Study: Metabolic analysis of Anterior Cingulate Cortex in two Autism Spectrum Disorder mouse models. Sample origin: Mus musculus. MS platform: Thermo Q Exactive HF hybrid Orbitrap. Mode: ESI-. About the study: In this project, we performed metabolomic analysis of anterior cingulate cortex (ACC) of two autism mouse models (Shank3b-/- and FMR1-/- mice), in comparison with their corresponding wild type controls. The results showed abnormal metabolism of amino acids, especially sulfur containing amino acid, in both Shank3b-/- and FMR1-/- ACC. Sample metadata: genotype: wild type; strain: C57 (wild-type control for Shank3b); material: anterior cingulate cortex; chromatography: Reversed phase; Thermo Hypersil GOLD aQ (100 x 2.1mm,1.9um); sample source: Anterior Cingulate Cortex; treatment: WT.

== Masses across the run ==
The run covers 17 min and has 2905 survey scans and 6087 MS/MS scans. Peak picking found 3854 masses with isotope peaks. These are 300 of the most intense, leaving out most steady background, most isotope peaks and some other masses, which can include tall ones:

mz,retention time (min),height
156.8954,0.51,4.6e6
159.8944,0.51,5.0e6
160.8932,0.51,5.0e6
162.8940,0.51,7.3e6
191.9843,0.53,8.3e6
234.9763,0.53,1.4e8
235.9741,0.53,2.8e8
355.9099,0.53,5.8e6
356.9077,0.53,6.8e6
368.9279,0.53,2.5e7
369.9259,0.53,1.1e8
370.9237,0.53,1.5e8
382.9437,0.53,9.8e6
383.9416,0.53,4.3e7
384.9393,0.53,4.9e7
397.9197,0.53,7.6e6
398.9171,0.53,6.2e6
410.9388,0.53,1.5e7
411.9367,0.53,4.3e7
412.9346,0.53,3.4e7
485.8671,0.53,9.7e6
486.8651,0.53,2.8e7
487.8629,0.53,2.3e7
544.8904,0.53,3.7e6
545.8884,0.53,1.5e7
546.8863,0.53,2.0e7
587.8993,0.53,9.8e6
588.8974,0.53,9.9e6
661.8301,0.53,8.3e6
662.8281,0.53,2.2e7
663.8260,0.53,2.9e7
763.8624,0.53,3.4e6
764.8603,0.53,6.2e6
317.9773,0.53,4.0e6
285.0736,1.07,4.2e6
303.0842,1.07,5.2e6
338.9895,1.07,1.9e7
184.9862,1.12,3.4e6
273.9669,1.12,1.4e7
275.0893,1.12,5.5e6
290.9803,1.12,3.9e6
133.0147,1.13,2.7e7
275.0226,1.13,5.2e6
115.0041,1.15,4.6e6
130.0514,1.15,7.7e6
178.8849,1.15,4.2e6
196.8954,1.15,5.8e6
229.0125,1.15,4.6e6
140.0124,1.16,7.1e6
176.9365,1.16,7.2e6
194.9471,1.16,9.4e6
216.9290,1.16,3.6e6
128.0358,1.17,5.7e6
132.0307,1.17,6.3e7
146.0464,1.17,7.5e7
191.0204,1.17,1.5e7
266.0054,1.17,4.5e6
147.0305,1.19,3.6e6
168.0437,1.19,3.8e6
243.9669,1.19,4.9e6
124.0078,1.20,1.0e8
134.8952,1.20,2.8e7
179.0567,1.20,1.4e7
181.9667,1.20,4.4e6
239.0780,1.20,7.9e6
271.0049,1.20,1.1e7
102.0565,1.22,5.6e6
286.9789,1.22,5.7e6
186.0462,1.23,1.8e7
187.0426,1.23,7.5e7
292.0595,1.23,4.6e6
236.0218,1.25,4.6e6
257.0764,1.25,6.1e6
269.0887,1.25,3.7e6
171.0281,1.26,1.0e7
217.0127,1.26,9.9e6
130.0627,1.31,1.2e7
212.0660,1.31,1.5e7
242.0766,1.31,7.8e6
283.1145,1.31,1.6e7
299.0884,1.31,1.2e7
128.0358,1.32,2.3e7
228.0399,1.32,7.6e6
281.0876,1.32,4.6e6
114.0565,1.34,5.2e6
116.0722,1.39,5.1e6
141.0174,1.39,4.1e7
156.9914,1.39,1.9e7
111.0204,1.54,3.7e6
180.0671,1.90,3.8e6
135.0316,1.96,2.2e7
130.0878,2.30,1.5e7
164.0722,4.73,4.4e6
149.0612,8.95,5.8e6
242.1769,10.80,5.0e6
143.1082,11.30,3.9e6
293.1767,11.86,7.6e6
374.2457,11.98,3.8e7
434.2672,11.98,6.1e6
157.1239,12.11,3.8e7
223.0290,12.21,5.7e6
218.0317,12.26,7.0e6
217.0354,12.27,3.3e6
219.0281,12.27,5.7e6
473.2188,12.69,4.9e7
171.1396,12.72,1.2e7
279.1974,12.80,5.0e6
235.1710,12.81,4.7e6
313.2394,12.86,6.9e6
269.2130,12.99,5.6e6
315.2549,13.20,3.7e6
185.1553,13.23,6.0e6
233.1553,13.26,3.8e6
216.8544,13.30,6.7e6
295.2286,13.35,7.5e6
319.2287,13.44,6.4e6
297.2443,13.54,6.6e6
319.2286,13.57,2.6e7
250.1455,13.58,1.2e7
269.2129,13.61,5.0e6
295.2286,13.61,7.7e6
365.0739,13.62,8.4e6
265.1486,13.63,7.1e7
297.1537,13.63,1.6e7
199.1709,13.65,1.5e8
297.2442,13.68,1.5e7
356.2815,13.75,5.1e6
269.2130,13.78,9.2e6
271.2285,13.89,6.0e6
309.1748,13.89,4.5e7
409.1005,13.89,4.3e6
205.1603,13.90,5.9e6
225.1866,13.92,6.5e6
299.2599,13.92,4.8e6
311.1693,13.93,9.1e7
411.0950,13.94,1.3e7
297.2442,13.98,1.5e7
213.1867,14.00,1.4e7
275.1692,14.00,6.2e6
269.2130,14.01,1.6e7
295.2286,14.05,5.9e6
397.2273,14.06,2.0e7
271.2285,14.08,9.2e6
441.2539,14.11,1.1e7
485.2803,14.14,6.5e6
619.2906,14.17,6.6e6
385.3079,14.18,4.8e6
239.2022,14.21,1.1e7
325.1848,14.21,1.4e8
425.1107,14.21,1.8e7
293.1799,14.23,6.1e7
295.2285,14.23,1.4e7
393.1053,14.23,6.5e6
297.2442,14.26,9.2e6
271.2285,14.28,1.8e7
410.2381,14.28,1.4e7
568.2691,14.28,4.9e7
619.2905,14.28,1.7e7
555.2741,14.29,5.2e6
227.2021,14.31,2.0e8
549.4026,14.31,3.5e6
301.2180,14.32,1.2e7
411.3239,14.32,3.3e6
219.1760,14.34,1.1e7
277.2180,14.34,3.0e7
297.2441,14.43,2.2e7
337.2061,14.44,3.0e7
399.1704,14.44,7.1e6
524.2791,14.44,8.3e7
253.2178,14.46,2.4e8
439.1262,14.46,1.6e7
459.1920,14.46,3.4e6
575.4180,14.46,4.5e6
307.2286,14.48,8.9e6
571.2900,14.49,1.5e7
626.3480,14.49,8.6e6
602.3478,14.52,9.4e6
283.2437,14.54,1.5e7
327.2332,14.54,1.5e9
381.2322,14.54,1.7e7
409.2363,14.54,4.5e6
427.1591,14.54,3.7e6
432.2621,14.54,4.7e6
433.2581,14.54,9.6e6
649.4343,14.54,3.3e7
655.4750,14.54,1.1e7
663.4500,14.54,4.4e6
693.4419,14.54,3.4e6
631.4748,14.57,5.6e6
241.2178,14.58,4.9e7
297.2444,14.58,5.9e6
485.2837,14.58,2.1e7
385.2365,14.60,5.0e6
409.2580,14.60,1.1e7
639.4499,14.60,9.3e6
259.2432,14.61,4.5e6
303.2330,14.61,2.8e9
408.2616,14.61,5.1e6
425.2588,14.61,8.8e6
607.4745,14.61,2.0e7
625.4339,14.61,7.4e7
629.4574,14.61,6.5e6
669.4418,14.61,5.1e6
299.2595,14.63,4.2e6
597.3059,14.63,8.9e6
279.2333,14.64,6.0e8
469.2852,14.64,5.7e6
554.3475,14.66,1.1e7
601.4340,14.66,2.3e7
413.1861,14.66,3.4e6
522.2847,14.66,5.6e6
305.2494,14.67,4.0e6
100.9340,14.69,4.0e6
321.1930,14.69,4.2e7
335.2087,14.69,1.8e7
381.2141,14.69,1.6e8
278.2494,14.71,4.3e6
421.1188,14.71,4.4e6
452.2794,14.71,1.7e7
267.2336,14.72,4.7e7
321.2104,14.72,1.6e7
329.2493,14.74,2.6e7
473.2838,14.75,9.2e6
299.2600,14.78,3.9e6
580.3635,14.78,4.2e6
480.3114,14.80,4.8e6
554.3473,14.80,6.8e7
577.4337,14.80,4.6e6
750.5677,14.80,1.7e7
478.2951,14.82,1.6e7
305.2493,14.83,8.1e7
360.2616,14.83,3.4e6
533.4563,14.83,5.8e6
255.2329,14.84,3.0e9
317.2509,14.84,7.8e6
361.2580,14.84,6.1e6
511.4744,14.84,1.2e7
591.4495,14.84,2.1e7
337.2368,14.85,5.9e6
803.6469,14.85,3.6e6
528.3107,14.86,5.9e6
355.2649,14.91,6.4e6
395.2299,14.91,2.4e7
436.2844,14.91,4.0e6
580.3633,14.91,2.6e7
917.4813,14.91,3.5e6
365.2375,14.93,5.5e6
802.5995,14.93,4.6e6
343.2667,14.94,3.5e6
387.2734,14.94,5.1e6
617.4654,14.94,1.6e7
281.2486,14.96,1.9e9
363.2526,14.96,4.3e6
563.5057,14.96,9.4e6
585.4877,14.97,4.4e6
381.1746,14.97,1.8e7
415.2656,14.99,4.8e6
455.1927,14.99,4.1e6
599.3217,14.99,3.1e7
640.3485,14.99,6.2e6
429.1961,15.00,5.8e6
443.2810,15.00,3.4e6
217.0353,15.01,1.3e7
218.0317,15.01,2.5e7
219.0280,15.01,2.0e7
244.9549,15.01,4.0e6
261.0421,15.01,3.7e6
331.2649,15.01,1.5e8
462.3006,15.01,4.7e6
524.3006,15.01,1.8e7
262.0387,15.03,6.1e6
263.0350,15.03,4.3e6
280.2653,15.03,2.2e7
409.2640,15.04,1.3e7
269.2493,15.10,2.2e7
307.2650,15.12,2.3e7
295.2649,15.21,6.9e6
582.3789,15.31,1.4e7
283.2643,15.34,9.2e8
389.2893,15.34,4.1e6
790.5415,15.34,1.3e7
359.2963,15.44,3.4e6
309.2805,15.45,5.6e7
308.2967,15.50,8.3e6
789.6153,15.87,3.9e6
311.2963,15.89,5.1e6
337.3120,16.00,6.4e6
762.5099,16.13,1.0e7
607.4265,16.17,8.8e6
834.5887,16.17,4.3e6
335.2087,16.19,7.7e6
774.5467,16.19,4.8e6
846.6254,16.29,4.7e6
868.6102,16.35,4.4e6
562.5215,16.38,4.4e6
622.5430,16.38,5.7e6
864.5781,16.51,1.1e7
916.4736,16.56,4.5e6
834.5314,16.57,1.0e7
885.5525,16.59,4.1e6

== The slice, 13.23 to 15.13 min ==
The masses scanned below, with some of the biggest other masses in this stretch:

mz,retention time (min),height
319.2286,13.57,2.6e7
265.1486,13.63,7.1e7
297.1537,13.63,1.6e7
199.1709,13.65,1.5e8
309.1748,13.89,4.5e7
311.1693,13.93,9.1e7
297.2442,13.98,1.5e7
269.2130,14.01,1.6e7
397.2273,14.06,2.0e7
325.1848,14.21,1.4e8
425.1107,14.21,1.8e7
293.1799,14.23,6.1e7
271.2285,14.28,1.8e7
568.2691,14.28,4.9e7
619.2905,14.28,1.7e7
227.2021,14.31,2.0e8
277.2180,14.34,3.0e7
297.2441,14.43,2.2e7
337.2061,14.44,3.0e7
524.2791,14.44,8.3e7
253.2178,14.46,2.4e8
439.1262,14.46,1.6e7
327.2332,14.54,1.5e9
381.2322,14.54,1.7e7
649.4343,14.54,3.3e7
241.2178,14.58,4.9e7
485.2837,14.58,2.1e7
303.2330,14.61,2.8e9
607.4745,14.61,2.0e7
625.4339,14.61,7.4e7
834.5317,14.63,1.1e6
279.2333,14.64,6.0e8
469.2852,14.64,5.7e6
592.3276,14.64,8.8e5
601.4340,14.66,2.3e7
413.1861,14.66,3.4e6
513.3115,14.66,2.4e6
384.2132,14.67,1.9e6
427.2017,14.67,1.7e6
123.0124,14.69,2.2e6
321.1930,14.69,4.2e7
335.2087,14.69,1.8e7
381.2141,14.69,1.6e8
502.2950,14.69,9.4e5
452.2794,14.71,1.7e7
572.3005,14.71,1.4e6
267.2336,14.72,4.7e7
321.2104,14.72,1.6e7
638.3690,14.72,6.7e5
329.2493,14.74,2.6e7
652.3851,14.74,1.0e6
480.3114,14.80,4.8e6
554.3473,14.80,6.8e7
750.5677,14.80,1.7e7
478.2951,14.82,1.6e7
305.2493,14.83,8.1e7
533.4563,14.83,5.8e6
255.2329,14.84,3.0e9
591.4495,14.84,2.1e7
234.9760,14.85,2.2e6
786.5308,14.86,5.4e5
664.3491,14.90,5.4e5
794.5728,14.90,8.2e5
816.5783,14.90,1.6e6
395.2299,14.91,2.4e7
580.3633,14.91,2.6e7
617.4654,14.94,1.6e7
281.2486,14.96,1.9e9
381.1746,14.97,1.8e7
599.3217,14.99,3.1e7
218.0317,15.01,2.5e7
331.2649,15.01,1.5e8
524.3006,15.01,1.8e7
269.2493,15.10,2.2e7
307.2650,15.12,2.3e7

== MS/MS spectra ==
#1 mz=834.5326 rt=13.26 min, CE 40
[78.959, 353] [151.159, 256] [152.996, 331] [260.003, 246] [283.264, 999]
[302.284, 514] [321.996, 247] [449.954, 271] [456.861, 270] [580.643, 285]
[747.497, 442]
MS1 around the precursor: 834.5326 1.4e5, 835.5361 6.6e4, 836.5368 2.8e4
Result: Likely formula C46H78NO10P ([M-H]-, ion C46H77NO10P-). Confidence 0.92.
Annotated peaks: 283.264 = C18H35O2-; 152.996 = C3H6O5P-; 78.959 = O3P-

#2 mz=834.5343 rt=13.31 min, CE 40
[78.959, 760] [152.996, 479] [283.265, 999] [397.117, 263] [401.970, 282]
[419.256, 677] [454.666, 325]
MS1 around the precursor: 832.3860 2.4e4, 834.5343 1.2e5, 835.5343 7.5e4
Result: Likely formula C46H78NO10P ([M-H]-, ion C46H77NO10P-). Confidence 0.93. Likely class: Glycerophospholipids.
Annotated peaks: 283.265 = C18H35O2-; 152.996 = C3H6O5P-; 78.959 = O3P-

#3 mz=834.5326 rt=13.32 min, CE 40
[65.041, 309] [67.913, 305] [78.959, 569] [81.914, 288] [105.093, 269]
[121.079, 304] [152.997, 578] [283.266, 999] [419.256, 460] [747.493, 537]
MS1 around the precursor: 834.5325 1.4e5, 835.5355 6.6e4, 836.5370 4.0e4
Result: Likely formula C46H78NO10P ([M-H]-, ion C46H77NO10P-). Confidence 0.95. Likely class: Glycerophospholipids.
Annotated peaks: 283.266 = C18H35O2-; 152.997 = C3H6O5P-; 105.093 = C5H13O2-; 78.959 = O3P-

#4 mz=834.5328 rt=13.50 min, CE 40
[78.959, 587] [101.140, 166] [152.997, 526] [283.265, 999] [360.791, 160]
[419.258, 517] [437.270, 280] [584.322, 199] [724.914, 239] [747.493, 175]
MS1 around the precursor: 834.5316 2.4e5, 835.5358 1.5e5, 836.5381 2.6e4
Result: Likely formula C46H78NO10P ([M-H]-, ion C46H77NO10P-). Confidence 0.97. Likely class: Glycerophospholipids.
Annotated peaks: 437.270 = C21H42O7P-; 419.258 = C21H40O6P-; 283.265 = C18H35O2-; 152.997 = C3H6O5P-; 78.959 = O3P-

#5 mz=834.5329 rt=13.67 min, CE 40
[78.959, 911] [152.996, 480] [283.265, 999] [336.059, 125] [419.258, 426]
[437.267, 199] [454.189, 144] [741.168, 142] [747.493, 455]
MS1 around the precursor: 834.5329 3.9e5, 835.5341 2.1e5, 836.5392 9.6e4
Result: Likely formula C46H78NO10P ([M-H]-, ion C46H77NO10P-). Confidence 0.98. Likely class: Glycerophospholipids.
Annotated peaks: 454.189 = C25H28NO7-; 419.258 = C21H40O6P-; 283.265 = C18H35O2-; 152.996 = C3H6O5P-; 78.959 = O3P-

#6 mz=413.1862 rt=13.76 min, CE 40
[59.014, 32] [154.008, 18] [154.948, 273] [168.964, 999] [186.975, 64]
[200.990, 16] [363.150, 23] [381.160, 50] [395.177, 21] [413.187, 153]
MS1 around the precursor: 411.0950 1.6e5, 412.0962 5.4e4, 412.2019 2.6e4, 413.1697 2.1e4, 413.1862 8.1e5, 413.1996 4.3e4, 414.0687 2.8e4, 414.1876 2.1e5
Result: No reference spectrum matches. Formula candidates: C17H33O9S-, score 0.27.

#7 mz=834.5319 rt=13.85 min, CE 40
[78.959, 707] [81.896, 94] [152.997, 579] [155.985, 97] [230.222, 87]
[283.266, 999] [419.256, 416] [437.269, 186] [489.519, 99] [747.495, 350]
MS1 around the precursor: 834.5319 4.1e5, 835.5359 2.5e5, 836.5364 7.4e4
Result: Likely formula C46H78NO10P ([M-H]-, ion C46H77NO10P-). Confidence 0.98.
Annotated peaks: 437.269 = C21H42O7P-; 283.266 = C18H35O2-; 152.997 = C3H6O5P-; 78.959 = O3P-

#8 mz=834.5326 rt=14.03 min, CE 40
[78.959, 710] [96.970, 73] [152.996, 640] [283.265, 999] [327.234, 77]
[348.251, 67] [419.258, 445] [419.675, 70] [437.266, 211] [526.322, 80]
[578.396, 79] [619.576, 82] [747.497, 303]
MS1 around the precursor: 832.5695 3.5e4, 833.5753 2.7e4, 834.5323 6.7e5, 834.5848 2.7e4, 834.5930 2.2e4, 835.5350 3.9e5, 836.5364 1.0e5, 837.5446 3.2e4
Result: The fragments point to phosphatidylserine: PS 18:0_22:6, C46H78NO10P, [M-H]-.
Annotated peaks: 419.258 = C21H40O6P-; 327.234 = C22H31O2-; 283.265 = C18H35O2-; 152.996 = C3H6O5P-; 96.970 = H2O4P-; 78.959 = O3P-

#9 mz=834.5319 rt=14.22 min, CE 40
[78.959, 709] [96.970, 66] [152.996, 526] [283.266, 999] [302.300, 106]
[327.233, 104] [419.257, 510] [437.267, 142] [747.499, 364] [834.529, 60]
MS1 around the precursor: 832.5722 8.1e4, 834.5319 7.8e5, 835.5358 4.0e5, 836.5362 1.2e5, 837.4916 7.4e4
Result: The fragments point to phosphatidylserine: PS 18:0_22:6, C46H78NO10P, [M-H]-.
Annotated peaks: 834.529 = C46H77NO10P- precursor; 747.499 = C43H72O8P- loss of C3H5NO2; 437.267 = C21H42O7P-; 419.257 = C21H40O6P-; 283.266 = C18H35O2-; 152.996 = C3H6O5P-; 96.970 = H2O4P-; 78.959 = O3P-

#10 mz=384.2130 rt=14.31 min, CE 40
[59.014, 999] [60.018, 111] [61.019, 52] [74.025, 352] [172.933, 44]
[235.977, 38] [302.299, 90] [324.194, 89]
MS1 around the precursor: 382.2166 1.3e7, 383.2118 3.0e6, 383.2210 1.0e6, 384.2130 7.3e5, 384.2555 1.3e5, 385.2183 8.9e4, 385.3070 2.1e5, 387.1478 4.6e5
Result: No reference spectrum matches. No confident formula.

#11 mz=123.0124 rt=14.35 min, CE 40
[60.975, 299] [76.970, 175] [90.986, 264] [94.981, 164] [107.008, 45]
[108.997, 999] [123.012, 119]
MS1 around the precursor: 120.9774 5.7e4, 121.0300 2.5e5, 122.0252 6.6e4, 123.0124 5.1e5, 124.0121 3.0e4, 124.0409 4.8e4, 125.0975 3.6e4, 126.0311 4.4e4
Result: Ion formula probably C3H7O3S-. Confidence 0.63.
Annotated peaks: 123.012 = C3H7O3S- precursor; 108.997 = C2H5O3S- loss of CH2; 94.981 = CH3O3S- loss of C2H4; 90.986 = C2H3O2S- loss of CH4O; 76.970 = CHO2S- loss of C2H6O; 60.975 = CHOS- loss of C2H6O2

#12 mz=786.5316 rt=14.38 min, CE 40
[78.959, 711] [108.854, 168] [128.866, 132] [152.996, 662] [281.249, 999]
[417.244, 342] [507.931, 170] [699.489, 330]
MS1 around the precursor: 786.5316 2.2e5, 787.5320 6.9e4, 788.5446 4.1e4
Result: The ion is C42H77NO10P-. Confidence 1.00.
Annotated peaks: 417.244 = C28H33O3-; 281.249 = C18H33O2-; 152.996 = C3H6O5P-; 78.959 = O3P-

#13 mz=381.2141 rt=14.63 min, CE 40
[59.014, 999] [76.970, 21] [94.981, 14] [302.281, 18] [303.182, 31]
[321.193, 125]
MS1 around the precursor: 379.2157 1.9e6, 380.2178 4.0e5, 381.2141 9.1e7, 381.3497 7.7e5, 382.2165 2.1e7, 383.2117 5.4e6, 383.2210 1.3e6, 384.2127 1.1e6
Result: Ion formula probably C17H33O9-. A better scan would help confirm this. Confidence 0.76.
Annotated peaks: 321.193 = C15H29O7- loss of C2H4O2; 59.014 = C2H3O2-

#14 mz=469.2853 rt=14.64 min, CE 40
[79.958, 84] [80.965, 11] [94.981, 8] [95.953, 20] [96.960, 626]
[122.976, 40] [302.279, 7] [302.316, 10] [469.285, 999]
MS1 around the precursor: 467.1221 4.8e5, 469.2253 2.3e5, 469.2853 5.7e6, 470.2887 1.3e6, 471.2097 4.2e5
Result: [M-H]- of C22H46O8S; a weak lead is CCCCCCCCCCCCCCOCCOCCOCCOCCOS(=O)(=O)O or something close to it. Confidence 0.51.
Annotated peaks: 469.285 = C22H45O8S- precursor; 122.976 = C2H3O4S-; 96.960 = HO4S-

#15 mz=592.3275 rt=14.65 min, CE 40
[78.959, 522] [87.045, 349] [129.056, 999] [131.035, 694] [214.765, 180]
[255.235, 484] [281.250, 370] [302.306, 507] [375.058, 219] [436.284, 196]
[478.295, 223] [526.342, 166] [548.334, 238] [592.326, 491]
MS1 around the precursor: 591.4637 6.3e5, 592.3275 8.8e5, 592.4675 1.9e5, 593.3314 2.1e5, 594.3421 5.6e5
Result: Ion formula probably C28H51NO10P-.
Annotated peaks: 592.326 = C28H51NO10P- precursor; 478.295 = C23H45NO7P- loss of C5H6O3; 436.284 = C21H43NO6P- loss of C7H8O4; 281.250 = C18H33O2-; 131.035 = C5H7O4-; 129.056 = C6H9O3-; 87.045 = C4H7O2-; 78.959 = O3P-

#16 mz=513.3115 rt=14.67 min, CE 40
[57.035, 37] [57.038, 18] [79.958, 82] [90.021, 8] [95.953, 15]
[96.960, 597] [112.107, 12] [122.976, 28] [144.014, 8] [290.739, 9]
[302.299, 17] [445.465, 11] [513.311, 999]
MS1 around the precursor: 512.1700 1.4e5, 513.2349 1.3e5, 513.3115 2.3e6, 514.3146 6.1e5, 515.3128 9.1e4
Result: [M-H]- of C24H50O9S; a weak lead is CCCCCCCCCCCCCCOCCOCCOCCOCCOCCOS(=O)(=O)O or something close to it. Confidence 0.51.
Annotated peaks: 513.311 = C24H49O9S- precursor; 122.976 = C2H3O4S-; 96.960 = HO4S-; 57.035 = C3H5O-
Structure candidates for C24H50O9S [M-H]-, most likely first: CCCCCCCCCCCCCCOCCOCCOCCOCCOCCOS(=O)(=O)O, p=0.26; CCCCCCCCCCCCOCC(C)OCC(C)OCCOCCOCCOS(=O)(=O)O (in silico), p=0.04; none of these, p=0.70

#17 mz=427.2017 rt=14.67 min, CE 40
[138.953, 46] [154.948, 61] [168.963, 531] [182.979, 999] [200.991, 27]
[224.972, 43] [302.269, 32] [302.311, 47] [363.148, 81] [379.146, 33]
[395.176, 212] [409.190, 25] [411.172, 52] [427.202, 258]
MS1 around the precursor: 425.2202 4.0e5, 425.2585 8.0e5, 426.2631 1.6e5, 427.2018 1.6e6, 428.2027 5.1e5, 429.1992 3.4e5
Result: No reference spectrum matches. Formula candidates: C18H35O9S-, score 0.21. Mass differences fit CH4O to 395.176.

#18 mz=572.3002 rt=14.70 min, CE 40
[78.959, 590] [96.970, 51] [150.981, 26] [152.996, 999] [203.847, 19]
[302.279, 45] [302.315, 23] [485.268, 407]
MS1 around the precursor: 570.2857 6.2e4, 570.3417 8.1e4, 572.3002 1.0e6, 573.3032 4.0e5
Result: The ion is C28H47NO9P-. Confidence 1.00.
Annotated peaks: 485.268 = C25H42O7P- loss of C3H5NO2; 152.996 = C3H6O5P-; 96.970 = H2O4P-; 78.959 = O3P-

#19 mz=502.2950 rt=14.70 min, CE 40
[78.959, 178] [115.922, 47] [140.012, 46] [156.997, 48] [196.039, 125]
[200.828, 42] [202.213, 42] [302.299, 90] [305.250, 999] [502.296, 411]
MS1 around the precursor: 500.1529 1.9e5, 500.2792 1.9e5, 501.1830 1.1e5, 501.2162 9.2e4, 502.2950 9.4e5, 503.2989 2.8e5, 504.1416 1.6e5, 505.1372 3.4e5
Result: lysophosphatidylethanolamine; LPE 20:3; C25H46NO7P; [M-H]-.
Annotated peaks: 502.296 = C25H45NO7P- precursor; 305.250 = C20H33O2- loss of C5H12NO5P; 196.039 = C5H11NO5P-; 140.012 = C2H7NO4P-; 78.959 = O3P-

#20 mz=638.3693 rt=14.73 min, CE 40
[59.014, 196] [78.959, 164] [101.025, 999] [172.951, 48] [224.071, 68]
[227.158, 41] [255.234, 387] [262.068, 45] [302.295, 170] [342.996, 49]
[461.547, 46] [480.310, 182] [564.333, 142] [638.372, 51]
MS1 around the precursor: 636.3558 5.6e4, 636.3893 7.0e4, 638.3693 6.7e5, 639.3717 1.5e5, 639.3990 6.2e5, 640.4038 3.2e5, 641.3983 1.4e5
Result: Ion formula probably C30H57NO11P-. Another ion of the same compound would help confirm this. Confidence 0.80.
Annotated peaks: 638.372 = C30H57NO11P- precursor; 564.333 = C27H51NO9P- loss of C3H6O2; 480.310 = C23H47NO7P- loss of C7H10O4; 255.234 = C16H31O2-; 224.071 = C7H15NO5P-; 101.025 = C4H5O3-; 78.959 = O3P-; 59.014 = C2H3O2-

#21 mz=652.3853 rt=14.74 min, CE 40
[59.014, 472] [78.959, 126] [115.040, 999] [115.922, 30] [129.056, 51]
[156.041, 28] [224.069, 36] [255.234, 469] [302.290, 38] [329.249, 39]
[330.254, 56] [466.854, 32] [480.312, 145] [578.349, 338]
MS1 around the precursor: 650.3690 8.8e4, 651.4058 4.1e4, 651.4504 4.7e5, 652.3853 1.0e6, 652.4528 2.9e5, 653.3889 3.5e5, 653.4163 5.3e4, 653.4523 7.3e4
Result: The ion is C31H59NO11P-. Confidence 0.98.
Annotated peaks: 578.349 = C28H53NO9P- loss of C3H6O2; 480.312 = C23H47NO7P- loss of C8H12O4; 255.234 = C16H31O2-; 129.056 = C6H9O3-; 115.040 = C5H7O3-; 78.959 = O3P-; 59.014 = C2H3O2-

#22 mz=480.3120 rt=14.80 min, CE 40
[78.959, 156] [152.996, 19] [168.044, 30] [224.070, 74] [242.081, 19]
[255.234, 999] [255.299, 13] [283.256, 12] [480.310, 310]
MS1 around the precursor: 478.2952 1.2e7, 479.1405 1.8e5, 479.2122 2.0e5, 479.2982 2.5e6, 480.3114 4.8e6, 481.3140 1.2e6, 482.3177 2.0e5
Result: Likely formula C23H48NO7P ([M-H]-, ion C23H47NO7P-). Confidence 0.99.
Annotated peaks: 480.310 = C23H47NO7P- precursor; 255.234 = C16H31O2-; 224.070 = C7H15NO5P-; 78.959 = O3P-

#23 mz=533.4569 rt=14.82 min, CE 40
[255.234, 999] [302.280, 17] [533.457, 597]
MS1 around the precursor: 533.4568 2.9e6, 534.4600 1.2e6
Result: The ion is C32H62NaO4-. Another ion of the same compound would help confirm this. Confidence 0.93.
Annotated peaks: 533.457 = C32H62NaO4- precursor; 255.234 = C16H31O2-

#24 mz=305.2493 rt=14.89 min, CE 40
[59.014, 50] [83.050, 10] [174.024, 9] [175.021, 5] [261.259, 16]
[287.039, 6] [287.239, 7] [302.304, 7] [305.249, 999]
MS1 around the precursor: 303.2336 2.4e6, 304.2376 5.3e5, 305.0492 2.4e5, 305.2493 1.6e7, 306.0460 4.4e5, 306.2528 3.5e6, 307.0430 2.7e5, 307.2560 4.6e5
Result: The ion is C20H33O2-. Possibly formed in the source. Confidence 1.00.
Annotated peaks: 305.249 = C20H33O2- precursor; 287.239 = C20H31O- loss of H2O; 261.259 = C19H33- loss of CO2; 83.050 = C5H7O-; 59.014 = C2H3O2-

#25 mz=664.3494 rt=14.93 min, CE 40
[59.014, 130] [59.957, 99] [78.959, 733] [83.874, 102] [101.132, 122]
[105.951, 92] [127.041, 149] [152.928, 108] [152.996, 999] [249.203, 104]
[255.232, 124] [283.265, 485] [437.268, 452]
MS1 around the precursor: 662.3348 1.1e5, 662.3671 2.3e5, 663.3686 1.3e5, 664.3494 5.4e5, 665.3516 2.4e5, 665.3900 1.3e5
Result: Tentatively the lipid PS 25:2;O2 (C31H56NO12P, [M-H]-). Confidence 0.52.
Annotated peaks: 437.268 = C21H42O7P-; 283.265 = C18H35O2-; 152.996 = C3H6O5P-; 127.041 = C6H7O3-; 78.959 = O3P-; 59.014 = C2H3O2-

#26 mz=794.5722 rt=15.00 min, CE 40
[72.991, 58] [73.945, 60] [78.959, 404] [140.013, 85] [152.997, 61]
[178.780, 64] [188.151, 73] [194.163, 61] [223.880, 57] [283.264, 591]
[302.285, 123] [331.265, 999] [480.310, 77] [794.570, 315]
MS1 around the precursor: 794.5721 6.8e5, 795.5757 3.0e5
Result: phosphatidylethanolamine; PE 18:0_22:4; C45H82NO8P; [M-H]-.
Annotated peaks: 794.570 = C45H81NO8P- precursor; 480.310 = C23H47NO7P-; 331.265 = C22H35O2-; 283.264 = C18H35O2-; 152.997 = C3H6O5P-; 140.013 = C2H7NO4P-; 78.959 = O3P-

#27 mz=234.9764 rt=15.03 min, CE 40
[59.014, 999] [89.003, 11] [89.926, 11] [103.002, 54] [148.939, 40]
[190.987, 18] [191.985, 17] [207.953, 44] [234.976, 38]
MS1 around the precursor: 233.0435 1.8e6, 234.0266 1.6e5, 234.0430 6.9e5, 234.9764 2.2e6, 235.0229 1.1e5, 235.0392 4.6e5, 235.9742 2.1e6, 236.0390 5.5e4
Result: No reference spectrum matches. Formula candidates: C6H4ClN2O6-, score 0.26.

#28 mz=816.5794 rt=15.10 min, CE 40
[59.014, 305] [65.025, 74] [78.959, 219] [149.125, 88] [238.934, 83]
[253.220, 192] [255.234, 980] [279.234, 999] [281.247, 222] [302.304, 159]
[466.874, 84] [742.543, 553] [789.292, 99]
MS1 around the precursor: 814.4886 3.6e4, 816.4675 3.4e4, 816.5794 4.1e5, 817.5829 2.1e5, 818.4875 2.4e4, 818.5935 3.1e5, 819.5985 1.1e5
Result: The fragments point to phosphatidylcholine: PC 16:0_18:2, C42H80NO8P, [M+CH3COO]-.
Annotated peaks: 742.543 = C41H77NO8P- loss of C3H6O2; 279.234 = C18H31O2-; 255.234 = C16H31O2-; 78.959 = O3P-; 65.025 = CH5O3-; 59.014 = C2H3O2-

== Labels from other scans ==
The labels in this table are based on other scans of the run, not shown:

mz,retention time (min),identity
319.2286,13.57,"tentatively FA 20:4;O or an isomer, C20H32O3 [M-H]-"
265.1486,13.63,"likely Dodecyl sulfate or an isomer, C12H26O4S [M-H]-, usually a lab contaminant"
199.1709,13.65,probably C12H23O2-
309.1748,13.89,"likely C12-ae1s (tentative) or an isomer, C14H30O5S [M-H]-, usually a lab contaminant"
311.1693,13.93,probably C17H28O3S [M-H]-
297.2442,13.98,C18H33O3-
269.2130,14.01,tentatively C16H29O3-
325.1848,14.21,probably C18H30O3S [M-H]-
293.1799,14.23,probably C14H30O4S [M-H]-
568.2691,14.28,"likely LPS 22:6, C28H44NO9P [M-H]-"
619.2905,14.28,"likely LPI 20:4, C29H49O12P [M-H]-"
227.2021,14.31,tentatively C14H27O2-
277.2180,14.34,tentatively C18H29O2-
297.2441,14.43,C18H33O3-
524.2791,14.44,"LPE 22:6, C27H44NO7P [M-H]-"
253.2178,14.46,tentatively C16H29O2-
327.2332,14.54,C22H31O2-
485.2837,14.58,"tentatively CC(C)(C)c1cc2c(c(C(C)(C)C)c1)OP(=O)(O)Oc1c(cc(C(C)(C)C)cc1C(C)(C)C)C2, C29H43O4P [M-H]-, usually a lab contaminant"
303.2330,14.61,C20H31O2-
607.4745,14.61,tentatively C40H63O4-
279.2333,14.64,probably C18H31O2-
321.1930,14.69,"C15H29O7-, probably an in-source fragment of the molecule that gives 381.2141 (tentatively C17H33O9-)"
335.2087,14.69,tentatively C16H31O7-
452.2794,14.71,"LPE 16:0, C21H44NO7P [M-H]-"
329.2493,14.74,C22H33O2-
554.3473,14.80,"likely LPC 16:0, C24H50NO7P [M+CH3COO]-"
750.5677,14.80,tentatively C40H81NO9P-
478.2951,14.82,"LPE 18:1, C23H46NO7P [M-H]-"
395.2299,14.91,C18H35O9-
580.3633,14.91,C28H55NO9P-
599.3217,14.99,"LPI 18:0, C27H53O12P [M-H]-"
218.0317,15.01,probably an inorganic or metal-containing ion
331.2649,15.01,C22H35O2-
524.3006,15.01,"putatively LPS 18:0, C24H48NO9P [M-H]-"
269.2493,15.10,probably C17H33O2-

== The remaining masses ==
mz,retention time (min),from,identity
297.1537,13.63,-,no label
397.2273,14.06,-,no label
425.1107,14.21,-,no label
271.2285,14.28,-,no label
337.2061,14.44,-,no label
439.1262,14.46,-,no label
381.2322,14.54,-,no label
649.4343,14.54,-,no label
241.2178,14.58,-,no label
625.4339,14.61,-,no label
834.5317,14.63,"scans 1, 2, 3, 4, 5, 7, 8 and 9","PS 18:0_22:6, C46H78NO10P [M-H]-"
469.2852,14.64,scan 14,"tentatively CCCCCCCCCCCCCCOCCOCCOCCOCCOS(=O)(=O)O or an isomer, C22H46O8S [M-H]-, usually a lab contaminant"
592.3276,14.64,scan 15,tentatively C28H51NO10P-
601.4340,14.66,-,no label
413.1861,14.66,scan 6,no label
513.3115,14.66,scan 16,"tentatively CCCCCCCCCCCCCCOCCOCCOCCOCCOCCOS(=O)(=O)O or an isomer, C24H50O9S [M-H]-, usually a lab contaminant"
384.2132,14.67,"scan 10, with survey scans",probably an isotope peak of 381.2141
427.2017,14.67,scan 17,no label
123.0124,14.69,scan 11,tentatively C3H7O3S-
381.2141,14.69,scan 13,tentatively C17H33O9-
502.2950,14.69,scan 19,"LPE 20:3, C25H46NO7P [M-H]-"
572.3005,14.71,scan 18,C28H47NO9P-
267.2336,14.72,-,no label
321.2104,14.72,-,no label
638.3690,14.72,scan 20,tentatively C30H57NO11P-
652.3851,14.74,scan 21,C31H59NO11P-
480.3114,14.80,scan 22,probably C23H48NO7P [M-H]-
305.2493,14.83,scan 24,C20H33O2-
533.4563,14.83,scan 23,probably C32H62NaO4-
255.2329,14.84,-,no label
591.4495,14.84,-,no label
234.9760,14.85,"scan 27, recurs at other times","no label (perhaps background, or a peak's tail)"
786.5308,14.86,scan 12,C42H77NO10P-
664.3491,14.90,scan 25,"tentatively PS 25:2;O2, C31H56NO12P [M-H]-"
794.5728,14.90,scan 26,"PE 18:0_22:4, C45H82NO8P [M-H]-"
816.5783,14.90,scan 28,"PC 16:0_18:2, C42H80NO8P [M+CH3COO]-"
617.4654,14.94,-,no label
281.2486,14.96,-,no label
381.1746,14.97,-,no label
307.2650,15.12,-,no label